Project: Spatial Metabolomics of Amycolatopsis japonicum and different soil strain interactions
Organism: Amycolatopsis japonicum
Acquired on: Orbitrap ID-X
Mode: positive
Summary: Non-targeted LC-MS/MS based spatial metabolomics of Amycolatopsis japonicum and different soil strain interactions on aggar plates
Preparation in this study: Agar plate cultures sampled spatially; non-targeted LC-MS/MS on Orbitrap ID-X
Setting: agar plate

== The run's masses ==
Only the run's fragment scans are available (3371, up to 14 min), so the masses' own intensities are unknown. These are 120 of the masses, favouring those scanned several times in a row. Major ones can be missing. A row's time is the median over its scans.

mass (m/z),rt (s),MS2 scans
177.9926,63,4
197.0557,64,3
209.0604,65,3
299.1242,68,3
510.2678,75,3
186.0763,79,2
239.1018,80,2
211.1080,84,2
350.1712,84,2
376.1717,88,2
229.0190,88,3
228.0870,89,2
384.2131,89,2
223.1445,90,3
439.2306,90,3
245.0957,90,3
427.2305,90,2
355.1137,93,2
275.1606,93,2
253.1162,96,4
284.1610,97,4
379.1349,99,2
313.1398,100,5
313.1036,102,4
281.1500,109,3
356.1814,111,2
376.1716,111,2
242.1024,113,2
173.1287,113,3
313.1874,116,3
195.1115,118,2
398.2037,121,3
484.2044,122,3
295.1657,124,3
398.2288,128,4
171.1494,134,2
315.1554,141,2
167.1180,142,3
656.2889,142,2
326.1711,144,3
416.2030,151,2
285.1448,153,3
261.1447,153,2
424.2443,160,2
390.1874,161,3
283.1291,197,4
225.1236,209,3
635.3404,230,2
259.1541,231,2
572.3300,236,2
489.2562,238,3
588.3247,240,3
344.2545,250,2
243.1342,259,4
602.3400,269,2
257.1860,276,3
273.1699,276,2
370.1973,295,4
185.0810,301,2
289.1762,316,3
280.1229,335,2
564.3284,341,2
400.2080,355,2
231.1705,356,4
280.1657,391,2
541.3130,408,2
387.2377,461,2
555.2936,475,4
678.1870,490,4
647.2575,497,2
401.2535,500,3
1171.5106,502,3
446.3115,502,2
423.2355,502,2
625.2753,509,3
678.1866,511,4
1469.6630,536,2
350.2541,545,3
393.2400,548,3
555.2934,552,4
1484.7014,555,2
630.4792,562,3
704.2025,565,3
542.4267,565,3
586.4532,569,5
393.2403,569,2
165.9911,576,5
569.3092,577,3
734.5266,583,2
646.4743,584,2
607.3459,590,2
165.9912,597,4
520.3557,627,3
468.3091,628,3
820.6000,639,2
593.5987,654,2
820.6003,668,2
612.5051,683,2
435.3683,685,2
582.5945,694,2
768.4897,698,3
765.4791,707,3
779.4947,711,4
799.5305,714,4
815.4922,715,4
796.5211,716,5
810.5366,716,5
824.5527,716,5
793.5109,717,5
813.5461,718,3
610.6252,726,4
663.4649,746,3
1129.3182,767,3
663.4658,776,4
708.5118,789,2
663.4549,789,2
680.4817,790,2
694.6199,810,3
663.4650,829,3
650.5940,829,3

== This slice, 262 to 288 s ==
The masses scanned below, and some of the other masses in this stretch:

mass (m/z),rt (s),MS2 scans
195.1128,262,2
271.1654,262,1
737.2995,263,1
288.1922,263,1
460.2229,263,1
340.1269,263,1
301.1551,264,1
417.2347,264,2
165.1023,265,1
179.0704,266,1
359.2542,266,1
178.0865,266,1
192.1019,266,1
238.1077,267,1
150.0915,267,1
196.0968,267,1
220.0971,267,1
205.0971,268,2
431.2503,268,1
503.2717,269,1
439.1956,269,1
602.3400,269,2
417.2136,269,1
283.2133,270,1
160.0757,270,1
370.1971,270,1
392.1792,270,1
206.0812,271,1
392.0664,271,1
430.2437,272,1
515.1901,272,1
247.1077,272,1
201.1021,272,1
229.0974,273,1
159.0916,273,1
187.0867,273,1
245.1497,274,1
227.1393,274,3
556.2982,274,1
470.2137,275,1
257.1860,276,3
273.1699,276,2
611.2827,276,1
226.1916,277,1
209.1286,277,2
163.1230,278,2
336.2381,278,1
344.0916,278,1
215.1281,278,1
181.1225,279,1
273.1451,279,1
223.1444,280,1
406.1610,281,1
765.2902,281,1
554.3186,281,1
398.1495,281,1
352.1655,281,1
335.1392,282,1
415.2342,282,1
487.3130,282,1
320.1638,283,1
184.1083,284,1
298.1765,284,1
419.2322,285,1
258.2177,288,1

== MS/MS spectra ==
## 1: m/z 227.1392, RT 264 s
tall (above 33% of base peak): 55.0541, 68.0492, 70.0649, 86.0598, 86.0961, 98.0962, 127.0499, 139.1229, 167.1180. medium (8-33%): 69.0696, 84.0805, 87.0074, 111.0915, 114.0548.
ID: C11H19N2O3+; most likely C11H18N2O3 as [M+H]+. No structure assigned. Estimated probability 0.93.
Annotated peaks: 55.0541 = C4H7+ | 68.0492 = C4H6N+ | 69.0696 = C5H9+ | 70.0649 = C4H8N+ | 84.0805 = C5H10N+ | 86.0598 = C4H8NO+ | 86.0961 = C5H12N+ | 87.0074 = C3H3O3+ | 98.0962 = C6H12N+ | 111.0915 = C6H11N2+ | 114.0548 = C5H8NO2+ | 127.0499 = C5H7N2O2+ | 139.1229 = C8H15N2+ (C3H4O3 lost) | 167.1180 = C9H15N2O+ (C2H4O2 lost)

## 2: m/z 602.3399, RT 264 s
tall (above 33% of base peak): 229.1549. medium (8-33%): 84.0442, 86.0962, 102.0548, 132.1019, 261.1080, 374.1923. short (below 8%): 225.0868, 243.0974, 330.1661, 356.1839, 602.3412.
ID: By mass alone: 132.1019 C6H14NO2+, 102.0548 C4H8NO2+, 86.0962 C5H12N+, 84.0442 C4H6NO+.

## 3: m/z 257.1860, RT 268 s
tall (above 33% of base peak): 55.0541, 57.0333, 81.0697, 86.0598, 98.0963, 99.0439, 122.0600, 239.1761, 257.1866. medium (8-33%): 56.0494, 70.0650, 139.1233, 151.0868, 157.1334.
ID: Best ion formula, uncertain: C13H25N2O3+. Estimated probability 0.69.
Annotated peaks: 55.0541 = C4H7+ | 56.0494 = C3H6N+ | 57.0333 = C3H5O+ | 70.0650 = C4H8N+ | 81.0697 = C6H9+ | 86.0598 = C4H8NO+ | 98.0963 = C6H12N+ | 99.0439 = C5H7O2+ | 122.0600 = C7H8NO+ | 139.1233 = C8H15N2+ | 157.1334 = C8H17N2O+ | 239.1761 = C13H23N2O2+ (H2O lost) | 257.1866 = C13H25N2O3+ (precursor)

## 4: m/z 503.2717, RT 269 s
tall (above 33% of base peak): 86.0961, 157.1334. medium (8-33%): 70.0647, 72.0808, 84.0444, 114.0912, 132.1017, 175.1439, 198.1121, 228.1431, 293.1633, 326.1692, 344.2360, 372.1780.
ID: C22H39N4O9+; most likely C22H38N4O9 as [M+H]+. No structure assigned. A better scan would help confirm this. Estimated probability 0.79.
Candidates for C22H38N4O9 [M+H]+, with the chance of each: CC(C)CC(N)C(=O)NC(CCC(=O)O)C(=O)NC(CCC(=O)O)C(=O)NC(CC(C)C)C(=O)O (0.24) | none of these (0.76)
Annotated peaks: 70.0647 = C4H8N+ | 72.0808 = C4H10N+ | 84.0444 = C4H6NO+ | 86.0961 = C5H12N+ | 114.0912 = C6H12NO+ | 132.1017 = C6H14NO2+ | 157.1334 = C8H17N2O+ | 175.1439 = C8H19N2O2+ | 198.1121 = C10H16NO3+

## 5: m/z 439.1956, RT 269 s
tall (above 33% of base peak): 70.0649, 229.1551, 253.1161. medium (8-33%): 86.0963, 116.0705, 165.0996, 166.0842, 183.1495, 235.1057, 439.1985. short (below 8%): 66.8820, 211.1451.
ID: C21H28N4NaO5+; most likely C21H28N4O5 as [M+Na]+. No structure assigned. This ion alone may not settle the call. Estimated probability 0.92.
Annotated peaks: 70.0649 = C4H8N+ | 86.0963 = C5H12N+ | 116.0705 = C5H10NO2+ | 165.0996 = C7H14N2NaO+ | 166.0842 = C7H13NNaO2+ | 183.1495 = C10H19N2O+ | 229.1551 = C11H21N2O3+ | 235.1057 = C10H16N2NaO3+ | 253.1161 = C10H18N2NaO4+ | 439.1985 = C21H28N4NaO5+ (precursor)

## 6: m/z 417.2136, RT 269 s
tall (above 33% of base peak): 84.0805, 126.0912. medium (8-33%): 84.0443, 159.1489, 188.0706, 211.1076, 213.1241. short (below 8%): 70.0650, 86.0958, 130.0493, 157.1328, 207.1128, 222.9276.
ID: Comes out with scan 5, and the two masses fit one molecule, C21H28N4O5, as [M+Na]+ there and [M+H]+ here. That would make the ion C21H29N4O5+.
Candidates for C21H28N4O5 [M+H]+, with the chance of each: CC(=O)NCCCCC(NC(C)=O)C(=O)NC(Cc1c[nH]c2ccccc12)C(=O)O (in silico) (0.17) | none of these (0.83)
Annotated peaks: 70.0650 = C4H8N+ | 84.0443 = C4H6NO+ | 84.0805 = C5H10N+ | 86.0958 = C5H12N+ | 126.0912 = C7H12NO+ | 130.0493 = C5H8NO3+ | 157.1328 = C8H17N2O+ | 159.1489 = C8H19N2O+ | 188.0706 = C11H10NO2+ | 207.1128 = C11H15N2O2+ | 211.1076 = C10H15N2O3+ | 213.1241 = C10H17N2O3+

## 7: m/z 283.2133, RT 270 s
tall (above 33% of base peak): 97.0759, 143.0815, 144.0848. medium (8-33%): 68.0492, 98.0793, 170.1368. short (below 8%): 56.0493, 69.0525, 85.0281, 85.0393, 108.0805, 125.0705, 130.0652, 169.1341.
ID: By mass alone: 169.1341 C9H17N2O+, 143.0815 C6H11N2O2+, 108.0805 C7H10N+, 97.0759 C5H9N2+, 85.0393 C3H5N2O+, 68.0492 C4H6N+, 56.0493 C3H6N+.

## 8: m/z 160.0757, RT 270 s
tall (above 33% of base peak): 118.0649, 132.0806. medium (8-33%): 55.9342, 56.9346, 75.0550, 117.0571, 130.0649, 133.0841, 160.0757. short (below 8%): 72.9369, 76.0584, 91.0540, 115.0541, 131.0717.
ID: Composition C10H10NO+; not identified further. May be an in-source fragment. Estimated probability 1.00.
Annotated peaks: 91.0540 = C7H7+ (C3H3NO lost) | 115.0541 = C9H7+ (CH3NO lost) | 117.0571 = C8H7N+• | 118.0649 = C8H8N+ (C2H2O lost) | 130.0649 = C9H8N+ (CH2O lost) | 132.0806 = C9H10N+ (CO lost) | 160.0757 = C10H10NO+ (precursor)

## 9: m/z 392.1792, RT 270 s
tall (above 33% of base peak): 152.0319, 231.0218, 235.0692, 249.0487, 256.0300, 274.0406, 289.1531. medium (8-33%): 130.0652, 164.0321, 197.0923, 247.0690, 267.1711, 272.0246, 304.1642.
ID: By mass alone: 130.0652 C9H8N+.

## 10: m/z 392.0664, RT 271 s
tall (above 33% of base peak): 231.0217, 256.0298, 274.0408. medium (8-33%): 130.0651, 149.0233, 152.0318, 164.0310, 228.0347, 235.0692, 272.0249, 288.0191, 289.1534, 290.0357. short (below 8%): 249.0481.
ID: By mass alone: 130.0651 C9H8N+.

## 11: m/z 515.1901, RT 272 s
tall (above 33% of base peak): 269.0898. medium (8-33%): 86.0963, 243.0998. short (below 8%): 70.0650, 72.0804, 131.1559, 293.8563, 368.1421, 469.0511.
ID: [2M+Na]+ of C13H14N2O3, probably N-Acetyltryptophan, CC(=O)NC(Cc1c[nH]c2ccccc12)C(=O)O. This ion alone may not settle the call. Estimated probability 0.81.
Annotated peaks: 70.0650 = C4H8N+ | 72.0804 = C4H10N+ | 86.0963 = C5H12N+ | 243.0998 = C13H16NaO3+ | 269.0898 = C13H14N2NaO3+

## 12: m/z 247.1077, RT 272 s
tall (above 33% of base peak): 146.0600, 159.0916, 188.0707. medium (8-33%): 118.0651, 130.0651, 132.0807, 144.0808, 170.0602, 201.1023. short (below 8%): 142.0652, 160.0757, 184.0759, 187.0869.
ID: Elutes with scan 11, and the two masses fit one molecule, C13H14N2O3, as [2M+Na]+ there and [M+H]+ here. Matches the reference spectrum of N-Acetyltryptophan. Formula C13H14N2O3, ion [M+H]+, structure CC(=O)NC(Cc1c[nH]c2ccccc12)C(=O)O.
Annotated peaks: 118.0651 = C8H8N+ | 130.0651 = C9H8N+ indolylmethyl (quinolinium) | 132.0807 = C9H10N+ | 142.0652 = C10H8N+ | 144.0808 = C10H10N+ | 146.0600 = C9H8NO+ | 159.0916 = C10H11N2+ tryptophan immonium | 160.0757 = C10H10NO+ (C3H5NO2 lost) | 170.0602 = C11H8NO+ (C2H7NO2 lost) | 184.0759 = C12H10NO+ (CH5NO2 lost) | 187.0869 = C11H11N2O+ (C2H4O2 lost) | 188.0707 = C11H10NO2+ (C2H5NO lost) | 201.1023 = C12H13N2O+ (CH2O2 lost)

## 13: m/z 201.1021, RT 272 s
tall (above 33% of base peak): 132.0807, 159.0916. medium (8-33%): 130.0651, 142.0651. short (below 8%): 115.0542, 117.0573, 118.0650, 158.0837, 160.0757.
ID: Composition C12H13N2O+; not identified further. Estimated probability 0.99.
Annotated peaks: 130.0651 = C9H8N+ (C3H5NO lost) | 132.0807 = C9H10N+ (C3H3NO lost) | 142.0651 = C10H8N+ (C2H5NO lost) | 159.0916 = C10H11N2+ (C2H2O lost) | 160.0757 = C10H10NO+ (C2H3N lost)

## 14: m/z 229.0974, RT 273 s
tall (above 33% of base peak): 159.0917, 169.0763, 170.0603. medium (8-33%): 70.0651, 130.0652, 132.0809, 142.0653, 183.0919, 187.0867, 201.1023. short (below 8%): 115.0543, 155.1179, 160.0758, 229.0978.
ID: Comes out with scan 11, and together they fit one molecule, C13H14N2O3, as [2M+Na]+ there and [M+H-H2O]+ here. So this ion is probably C13H13N2O2+.
Annotated peaks: 70.0651 = C4H8N+ | 115.0543 = C9H7+ | 130.0652 = C9H8N+ (C4H5NO2 lost) | 132.0809 = C9H10N+ (C4H3NO2 lost) | 142.0653 = C10H8N+ (C3H5NO2 lost) | 159.0917 = C10H11N2+ (C3H2O2 lost) | 160.0758 = C10H10NO+ (C3H3NO lost) | 169.0763 = C11H9N2+ (C2H4O2 lost) | 170.0603 = C11H8NO+ (C2H5NO lost) | 183.0919 = C12H11N2+ (CH2O2 lost) | 187.0867 = C11H11N2O+ (C2H2O lost) | 201.1023 = C12H13N2O+ (CO lost) | 229.0978 = C13H13N2O2+ (precursor)

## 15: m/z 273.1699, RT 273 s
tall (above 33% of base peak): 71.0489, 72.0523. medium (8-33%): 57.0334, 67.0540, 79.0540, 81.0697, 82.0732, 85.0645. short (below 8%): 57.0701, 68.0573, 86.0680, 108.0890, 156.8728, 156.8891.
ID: C14H25O5+; most likely C14H24O5 as [M+H]+. No structure assigned. Estimated probability 0.78.
Candidates for C14H24O5 [M+H]+, with the chance of each: CC(=O)C=CCCC(C)OC1OC(C)C(O)CC1O (0.50) | CC12CC(O)C(C3OCCCC3O)OC1CCCO2 (0.04) | none of these (0.46)
Annotated peaks: 57.0334 = C3H5O+ | 57.0701 = C4H9+ | 67.0540 = C5H7+ | 71.0489 = C4H7O+ | 79.0540 = C6H7+ | 81.0697 = C6H9+ | 85.0645 = C5H9O+

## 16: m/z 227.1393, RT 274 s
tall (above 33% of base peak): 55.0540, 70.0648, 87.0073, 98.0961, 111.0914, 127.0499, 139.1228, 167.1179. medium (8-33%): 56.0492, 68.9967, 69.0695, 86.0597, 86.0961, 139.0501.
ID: C11H19N2O3+; most likely C11H18N2O3 as [M+H]+. No structure assigned. Estimated probability 0.93.
Annotated peaks: 55.0540 = C4H7+ | 56.0492 = C3H6N+ | 68.9967 = C3HO2+ | 69.0695 = C5H9+ | 70.0648 = C4H8N+ | 86.0597 = C4H8NO+ | 86.0961 = C5H12N+ | 87.0073 = C3H3O3+ | 98.0961 = C6H12N+ | 111.0914 = C6H11N2+ | 127.0499 = C5H7N2O2+ | 139.0501 = C6H7N2O2+ (C5H12O lost) | 139.1228 = C8H15N2+ (C3H4O3 lost) | 167.1179 = C9H15N2O+ (C2H4O2 lost)

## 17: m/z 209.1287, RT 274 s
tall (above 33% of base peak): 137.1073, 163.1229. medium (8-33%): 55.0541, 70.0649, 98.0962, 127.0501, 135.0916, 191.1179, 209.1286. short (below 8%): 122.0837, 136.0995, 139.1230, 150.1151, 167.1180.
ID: Composition C11H17N2O2+; not identified further. Estimated probability 1.00.
Annotated peaks: 55.0541 = C4H7+ | 70.0649 = C4H8N+ | 98.0962 = C6H12N+ | 127.0501 = C5H7N2O2+ (C6H10 lost) | 135.0916 = C8H11N2+ (C3H6O2 lost) | 137.1073 = C8H13N2+ (C3H4O2 lost) | 139.1230 = C8H15N2+ (C3H2O2 lost) | 163.1229 = C10H15N2+ (CH2O2 lost) | 167.1180 = C9H15N2O+ (C2H2O lost) | 191.1179 = C11H15N2O+ (H2O lost) | 209.1286 = C11H17N2O2+ (precursor)

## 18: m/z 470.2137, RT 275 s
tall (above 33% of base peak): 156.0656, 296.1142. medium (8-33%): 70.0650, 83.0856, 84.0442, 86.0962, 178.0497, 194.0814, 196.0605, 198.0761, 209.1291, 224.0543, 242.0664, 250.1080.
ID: By mass alone: 156.0656 C7H10NO3+, 86.0962 C5H12N+, 84.0442 C4H6NO+, 83.0856 C6H11+, 70.0650 C4H8N+.

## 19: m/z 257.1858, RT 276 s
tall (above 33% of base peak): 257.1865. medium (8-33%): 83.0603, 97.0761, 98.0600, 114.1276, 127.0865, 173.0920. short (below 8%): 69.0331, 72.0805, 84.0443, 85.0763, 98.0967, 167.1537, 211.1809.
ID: Composition C13H25N2O3+; not identified further. Estimated probability 0.98.
Annotated peaks: 69.0331 = C4H5O+ | 72.0805 = C4H10N+ | 83.0603 = C4H7N2+ | 84.0443 = C4H6NO+ | 85.0763 = C4H9N2+ | 97.0761 = C5H9N2+ | 98.0600 = C5H8NO+ | 98.0967 = C6H12N+ | 114.1276 = C7H16N+ | 127.0865 = C6H11N2O+ | 167.1537 = C10H19N2+ (C3H6O3 lost) | 173.0920 = C7H13N2O3+ (C6H12 lost) | 211.1809 = C12H23N2O+ (CH2O2 lost) | 257.1865 = C13H25N2O3+ (precursor)

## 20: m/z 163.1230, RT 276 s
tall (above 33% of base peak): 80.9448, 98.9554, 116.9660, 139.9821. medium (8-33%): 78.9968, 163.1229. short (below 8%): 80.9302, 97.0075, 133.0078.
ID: Composition C10H15N2+; not identified further. May be an in-source fragment. Some main peaks are unassigned, so the spectrum may be mixed.

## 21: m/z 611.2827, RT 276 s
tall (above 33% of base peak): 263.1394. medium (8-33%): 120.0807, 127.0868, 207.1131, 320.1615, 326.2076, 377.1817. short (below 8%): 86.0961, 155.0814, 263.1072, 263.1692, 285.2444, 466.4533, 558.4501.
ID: By mass alone: 155.0814 C7H11N2O2+, 127.0868 C6H11N2O+, 120.0807 C8H10N+, 86.0961 C5H12N+.

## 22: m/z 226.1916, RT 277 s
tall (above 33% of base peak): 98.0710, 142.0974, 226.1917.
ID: C12H24N3O+; most likely C12H23N3O as [M+H]+. No structure assigned. Estimated probability 0.95.
Annotated peaks: 98.0710 = C4H8N3+ | 142.0974 = C6H12N3O+ (C6H12 lost) | 226.1917 = C12H24N3O+ (precursor)

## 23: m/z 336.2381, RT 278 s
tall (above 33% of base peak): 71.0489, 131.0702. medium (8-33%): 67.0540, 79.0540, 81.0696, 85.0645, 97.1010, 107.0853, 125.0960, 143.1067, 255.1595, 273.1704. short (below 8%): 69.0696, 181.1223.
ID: C16H34NO6+; most likely C16H30O6 as [M+NH4]+. No structure assigned. Estimated probability 0.93.
Annotated peaks: 67.0540 = C5H7+ | 69.0696 = C5H9+ | 71.0489 = C4H7O+ | 79.0540 = C6H7+ | 81.0696 = C6H9+ | 85.0645 = C5H9O+ | 97.1010 = C7H13+ | 107.0853 = C8H11+ | 125.0960 = C8H13O+ | 131.0702 = C6H11O3+ | 143.1067 = C8H15O2+ | 181.1223 = C11H17O2+ | 255.1595 = C14H23O4+ | 273.1704 = C14H25O5+

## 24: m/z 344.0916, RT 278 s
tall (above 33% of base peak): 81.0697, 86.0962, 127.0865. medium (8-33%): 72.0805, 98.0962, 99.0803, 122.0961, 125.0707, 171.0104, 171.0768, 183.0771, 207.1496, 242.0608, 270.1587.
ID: By mass alone: 171.0768 C7H11N2O3+, 127.0865 C6H11N2O+, 125.0707 C6H9N2O+, 122.0961 C8H12N+, 99.0803 C6H11O+, 98.0962 C6H12N+, 86.0962 C5H12N+, 81.0697 C6H9+, 72.0805 C4H10N+. Ranked ion formulas (unconfirmed): C13H18N3O6S+, score 0.43.

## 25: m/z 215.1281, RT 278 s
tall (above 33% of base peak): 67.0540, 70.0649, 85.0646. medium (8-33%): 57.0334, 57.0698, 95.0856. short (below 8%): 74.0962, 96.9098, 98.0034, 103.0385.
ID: By mass alone: 95.0856 C7H11+, 85.0646 C5H9O+, 74.0962 C4H12N+, 70.0649 C4H8N+, 67.0540 C5H7+, 57.0698 C4H9+, 57.0334 C3H5O+.

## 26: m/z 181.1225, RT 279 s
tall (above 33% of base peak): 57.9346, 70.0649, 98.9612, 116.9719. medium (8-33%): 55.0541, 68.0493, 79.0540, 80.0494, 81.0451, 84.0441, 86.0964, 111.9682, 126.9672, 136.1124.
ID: By mass alone: 136.1124 C9H14N+, 86.0964 C5H12N+, 79.0540 C6H7+, 55.0541 C4H7+.

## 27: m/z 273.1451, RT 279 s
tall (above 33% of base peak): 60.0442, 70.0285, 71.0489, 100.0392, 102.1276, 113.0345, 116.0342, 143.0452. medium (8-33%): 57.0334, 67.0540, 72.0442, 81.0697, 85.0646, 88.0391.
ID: Ion C12H21N2O5+; neutral C12H20N2O5, RDBE 4; structure open.
Annotated peaks: 57.0334 = C3H5O+ | 60.0442 = C2H6NO+ | 67.0540 = C5H7+ | 70.0285 = C3H4NO+ | 71.0489 = C4H7O+ | 72.0442 = C3H6NO+ | 81.0697 = C6H9+ | 85.0646 = C5H9O+ | 88.0391 = C3H6NO2+ | 100.0392 = C4H6NO2+ | 102.1276 = C6H16N+ | 113.0345 = C4H5N2O2+ | 116.0342 = C4H6NO3+ | 143.0452 = C5H7N2O3+

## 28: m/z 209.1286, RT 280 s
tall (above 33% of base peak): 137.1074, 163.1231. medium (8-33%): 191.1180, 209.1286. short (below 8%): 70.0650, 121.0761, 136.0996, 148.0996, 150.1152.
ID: Composition C11H17N2O2+; not identified further. Estimated probability 1.00.
Annotated peaks: 121.0761 = C7H9N2+ (C4H8O2 lost) | 137.1074 = C8H13N2+ (C3H4O2 lost) | 163.1231 = C10H15N2+ (CH2O2 lost) | 191.1180 = C11H15N2O+ (H2O lost) | 209.1286 = C11H17N2O2+ (precursor)

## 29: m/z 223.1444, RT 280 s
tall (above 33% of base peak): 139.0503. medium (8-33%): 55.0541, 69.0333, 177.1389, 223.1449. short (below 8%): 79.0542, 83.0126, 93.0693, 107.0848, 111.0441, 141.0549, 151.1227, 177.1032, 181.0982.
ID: Best ion formula, uncertain: C12H19N2O2+. Estimated probability 0.85.
Annotated peaks: 55.0541 = C4H7+ | 69.0333 = C4H5O+ | 79.0542 = C6H7+ | 83.0126 = C4H3O2+ | 93.0693 = C7H9+ | 107.0848 = C8H11+ | 111.0441 = C6H7O2+ | 139.0503 = C6H7N2O2+ (C6H12 lost) | 151.1227 = C9H15N2+ (C3H4O2 lost) | 177.1389 = C11H17N2+ (CH2O2 lost) | 223.1449 = C12H19N2O2+ (precursor)

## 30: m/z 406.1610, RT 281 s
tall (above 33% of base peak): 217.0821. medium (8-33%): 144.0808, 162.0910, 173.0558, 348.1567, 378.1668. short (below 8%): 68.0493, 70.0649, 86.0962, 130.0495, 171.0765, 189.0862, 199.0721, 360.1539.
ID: Composition C19H24N3O7+; not identified further. Estimated probability 0.99.
Annotated peaks: 70.0649 = C4H8N+ | 86.0962 = C5H12N+ | 130.0495 = C5H8NO3+ | 144.0808 = C10H10N+ | 162.0910 = C10H12NO+ | 171.0765 = C7H11N2O3+ | 173.0558 = C6H9N2O4+ | 189.0862 = C7H13N2O4+ | 199.0721 = C8H11N2O4+ | 217.0821 = C8H13N2O5+ | 360.1539 = C18H22N3O5+ (CH2O2 lost) | 378.1668 = C18H24N3O6+ (CO lost)

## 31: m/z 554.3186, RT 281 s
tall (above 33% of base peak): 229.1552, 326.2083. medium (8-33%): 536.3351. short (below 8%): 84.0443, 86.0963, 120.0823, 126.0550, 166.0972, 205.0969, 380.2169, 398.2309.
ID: C26H44N5O8+; most likely C26H43N5O8 as [M+H]+. No structure assigned. Estimated probability 0.87.
Candidates for C26H43N5O8 [M+H]+, with the chance of each: CCC(C)C(NC(=O)C1CCCN1C(=O)C1CCCN1C(=O)C(NC(=O)C(N)CC(=O)O)C(C)CC)C(=O)O (in silico) (0.08) | CCC(C)C(NC(=O)C(N)CC(=O)O)C(=O)N1CCCC1C(=O)N1CCCC1C(=O)NC(CC(C)C)C(=O)O (in silico) (0.03) | none of these (0.89)
Annotated peaks: 126.0550 = C6H8NO2+ | 166.0972 = C8H12N3O+ | 229.1552 = C11H21N2O3+ | 380.2169 = C19H30N3O5+ | 398.2309 = C24H32NO4+

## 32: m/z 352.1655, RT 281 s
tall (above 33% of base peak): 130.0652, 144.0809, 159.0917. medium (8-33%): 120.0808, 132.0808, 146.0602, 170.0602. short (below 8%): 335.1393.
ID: Putatively Trp-Phe (C20H21N3O3, [M+H]+): NC(Cc1c[nH]c2ccccc12)C(=O)NC(Cc1ccccc1)C(=O)O A positional isomer or stereoisomer could give the same spectrum.
Annotated peaks: 120.0808 = C8H10N+ phenylalanine immonium | 130.0652 = C9H8N+ indolylmethyl (quinolinium) | 132.0808 = C9H10N+ | 144.0809 = C10H10N+ | 146.0602 = C9H8NO+ | 159.0917 = C10H11N2+ tryptophan immonium | 170.0602 = C11H8NO+ | 335.1393 = C20H19N2O3+ (NH3 lost)

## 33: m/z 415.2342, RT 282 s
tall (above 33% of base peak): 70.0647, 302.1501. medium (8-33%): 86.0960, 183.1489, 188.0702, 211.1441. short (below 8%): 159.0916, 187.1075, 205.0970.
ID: C22H31N4O4+; most likely C22H30N4O4 as [M+H]+. No structure assigned. Estimated probability 1.00. Class: Carboxylic acids and derivatives.
Candidates for C22H30N4O4 [M+H]+, with the chance of each: CC(C)CC(N)C(=O)N1CCCC1C(=O)NC(Cc1c[nH]c2ccccc12)C(=O)O (0.17) | CCC(C)C(N)C(=O)N1CCCC1C(=O)NC(Cc1c[nH]c2ccccc12)C(=O)O (0.06) | none of these (0.77)
Annotated peaks: 70.0647 = C4H8N+ | 86.0960 = C5H12N+ | 183.1489 = C10H19N2O+ | 187.1075 = C8H15N2O3+ | 188.0702 = C11H10NO2+ | 205.0970 = C11H13N2O2+ | 211.1441 = C11H19N2O2+ | 302.1501 = C16H20N3O3+

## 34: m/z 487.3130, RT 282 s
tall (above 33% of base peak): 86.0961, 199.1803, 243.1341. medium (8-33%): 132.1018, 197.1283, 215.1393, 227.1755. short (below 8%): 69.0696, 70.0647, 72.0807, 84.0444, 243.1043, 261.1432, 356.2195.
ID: C23H43N4O7+; most likely C23H42N4O7 as [M+H]+. No structure assigned. Estimated probability 0.98.
Annotated peaks: 69.0696 = C5H9+ | 70.0647 = C4H8N+ | 84.0444 = C4H6NO+ | 86.0961 = C5H12N+ | 132.1018 = C6H14NO2+ | 197.1283 = C10H17N2O2+ | 199.1803 = C11H23N2O+ | 215.1393 = C10H19N2O3+ | 227.1755 = C12H23N2O2+ | 243.1341 = C11H19N2O4+

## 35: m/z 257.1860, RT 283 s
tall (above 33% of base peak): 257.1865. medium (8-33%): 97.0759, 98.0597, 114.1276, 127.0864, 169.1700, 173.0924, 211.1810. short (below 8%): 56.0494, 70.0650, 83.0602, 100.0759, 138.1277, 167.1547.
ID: Composition C13H25N2O3+; not identified further. Estimated probability 0.98.
Annotated peaks: 56.0494 = C3H6N+ | 70.0650 = C4H8N+ | 83.0602 = C4H7N2+ | 97.0759 = C5H9N2+ | 98.0597 = C5H8NO+ | 100.0759 = C5H10NO+ | 114.1276 = C7H16N+ | 127.0864 = C6H11N2O+ | 138.1277 = C9H16N+ | 167.1547 = C10H19N2+ (C3H6O3 lost) | 169.1700 = C10H21N2+ (C3H4O3 lost) | 173.0924 = C7H13N2O3+ (C6H12 lost) | 211.1810 = C12H23N2O+ (CH2O2 lost) | 257.1865 = C13H25N2O3+ (precursor)

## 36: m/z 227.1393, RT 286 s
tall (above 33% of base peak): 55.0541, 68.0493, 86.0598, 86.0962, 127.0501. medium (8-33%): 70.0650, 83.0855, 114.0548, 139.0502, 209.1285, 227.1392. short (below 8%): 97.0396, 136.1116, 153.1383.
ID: Tentatively cyclo(L-Leu-L-4-Hyp), CC(C)CC1NC(=O)C2CC(O)CN2C1=O or a related isomer (C11H18N2O3, [M+H]+). Estimated probability 0.66.
Candidates for C11H18N2O3 [M+H]+, with the chance of each: cyclo(L-Leu-L-4-Hyp), CC(C)CC1NC(=O)C2CC(O)CN2C1=O (0.40) | CC(C)CC1NC(=O)C2C(O)CCN2C1=O (0.26) | CCC(C)C1NC(=O)C2C(O)CCN2C1=O (0.05) | CCC(C)C1NC(=O)C2CCC(O)N2C1=O (0.04) | CC(C)CC1N=C(O)C2CCC(O)N2C1=O (0.03) | none of these (0.22)
Annotated peaks: 55.0541 = C4H7+ | 68.0493 = C4H6N+ | 70.0650 = C4H8N+ | 83.0855 = C6H11+ | 86.0598 = C4H8NO+ | 86.0962 = C5H12N+ | 97.0396 = C4H5N2O+ | 114.0548 = C5H8NO2+ | 127.0501 = C5H7N2O2+ | 136.1116 = C9H14N+ (C2H5NO3 lost) | 139.0502 = C6H7N2O2+ (C5H12O lost) | 153.1383 = C9H17N2+ (C2H2O3 lost) | 209.1285 = C11H17N2O2+ (H2O lost) | 227.1392 = C11H19N2O3+ (precursor)

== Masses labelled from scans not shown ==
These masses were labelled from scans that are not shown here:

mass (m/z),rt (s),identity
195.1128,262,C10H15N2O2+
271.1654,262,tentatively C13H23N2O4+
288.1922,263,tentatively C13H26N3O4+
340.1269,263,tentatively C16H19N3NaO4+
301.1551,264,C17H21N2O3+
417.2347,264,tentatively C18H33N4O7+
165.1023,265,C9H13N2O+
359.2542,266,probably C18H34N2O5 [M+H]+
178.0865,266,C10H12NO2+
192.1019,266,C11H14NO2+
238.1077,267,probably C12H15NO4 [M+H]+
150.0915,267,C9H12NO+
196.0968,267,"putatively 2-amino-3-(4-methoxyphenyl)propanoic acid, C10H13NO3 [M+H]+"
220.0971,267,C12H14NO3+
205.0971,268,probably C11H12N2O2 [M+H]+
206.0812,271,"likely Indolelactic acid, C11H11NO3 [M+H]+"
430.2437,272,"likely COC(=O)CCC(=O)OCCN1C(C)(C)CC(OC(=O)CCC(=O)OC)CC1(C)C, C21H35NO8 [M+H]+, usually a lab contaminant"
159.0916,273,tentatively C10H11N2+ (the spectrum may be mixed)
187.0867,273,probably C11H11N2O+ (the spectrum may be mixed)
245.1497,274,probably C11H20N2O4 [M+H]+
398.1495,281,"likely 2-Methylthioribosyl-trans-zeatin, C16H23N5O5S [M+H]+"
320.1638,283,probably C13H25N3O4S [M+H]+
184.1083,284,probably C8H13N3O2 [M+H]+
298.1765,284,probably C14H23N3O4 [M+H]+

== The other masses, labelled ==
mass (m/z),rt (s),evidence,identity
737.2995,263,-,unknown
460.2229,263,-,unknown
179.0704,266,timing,probably [M+H-NH3]+ of the molecule that gives 196.0968 (putatively 2-amino-3-(4-methoxyphenyl)propanoic acid)
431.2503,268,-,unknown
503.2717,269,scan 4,probably C22H38N4O9 [M+H]+
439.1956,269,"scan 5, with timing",probably [M+Na]+ of the molecule that gives 417.2136 (C21H28N4O5)
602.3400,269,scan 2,unknown
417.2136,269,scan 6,probably C21H28N4O5 [M+H]+
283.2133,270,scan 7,unknown
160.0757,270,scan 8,C10H10NO+
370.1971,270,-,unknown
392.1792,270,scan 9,unknown
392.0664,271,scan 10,unknown
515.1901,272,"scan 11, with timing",probably [2M+Na]+ of the molecule that gives 247.1077 (putatively N-Acetyltryptophan)
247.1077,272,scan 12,"putatively N-Acetyltryptophan, C13H14N2O3 [M+H]+"
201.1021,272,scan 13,C12H13N2O+
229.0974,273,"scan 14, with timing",probably [M+H-H2O]+ of the molecule that gives 247.1077 (putatively N-Acetyltryptophan)
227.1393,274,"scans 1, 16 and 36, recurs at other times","tentatively cyclo(L-Leu-L-4-Hyp) or an isomer, C11H18N2O3 [M+H]+ (perhaps background, or a peak's tail)"
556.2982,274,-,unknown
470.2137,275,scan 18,unknown
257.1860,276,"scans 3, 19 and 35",tentatively C13H25N2O3+
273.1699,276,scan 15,probably C14H24O5 [M+H]+
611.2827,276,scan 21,unknown
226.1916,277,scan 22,probably C12H23N3O [M+H]+
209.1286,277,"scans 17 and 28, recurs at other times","C11H17N2O2+ (perhaps background, or a peak's tail)"
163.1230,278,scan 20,probably C10H15N2+ (the spectrum may be mixed)
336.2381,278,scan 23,probably C16H30O6 [M+NH4]+
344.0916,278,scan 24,unknown
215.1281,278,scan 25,unknown
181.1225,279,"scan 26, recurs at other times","unknown (perhaps background, or a peak's tail)"
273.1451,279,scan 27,C12H21N2O5+
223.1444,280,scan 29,tentatively C12H19N2O2+
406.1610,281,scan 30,C19H24N3O7+
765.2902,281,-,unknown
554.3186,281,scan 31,probably C26H43N5O8 [M+H]+
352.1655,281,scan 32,"putatively Trp-Phe, C20H21N3O3 [M+H]+"
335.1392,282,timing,probably [M+H-NH3]+ of the molecule that gives 352.1655 (putatively Trp-Phe)
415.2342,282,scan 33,probably C22H30N4O4 [M+H]+
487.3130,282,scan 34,probably C23H42N4O7 [M+H]+
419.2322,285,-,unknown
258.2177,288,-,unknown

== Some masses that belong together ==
- At 267 s, 2 masses probably come from one molecule, putatively 2-amino-3-(4-methoxyphenyl)propanoic acid (C10H13NO3): 196.0968 [M+H]+ and 179.0704 [M+H-NH3]+.
- At 269 s, 2 masses probably come from one molecule, C21H28N4O5: 417.2136 [M+H]+ and 439.1956 [M+Na]+.
- At 272 s, 3 masses probably come from one molecule, putatively N-Acetyltryptophan (C13H14N2O3): 247.1077 [M+H]+, 229.0974 [M+H-H2O]+ and 515.1901 [2M+Na]+.
- At 281 s, 2 masses probably come from one molecule, putatively Trp-Phe (C20H21N3O3): 352.1655 [M+H]+ and 335.1392 [M+H-NH3]+.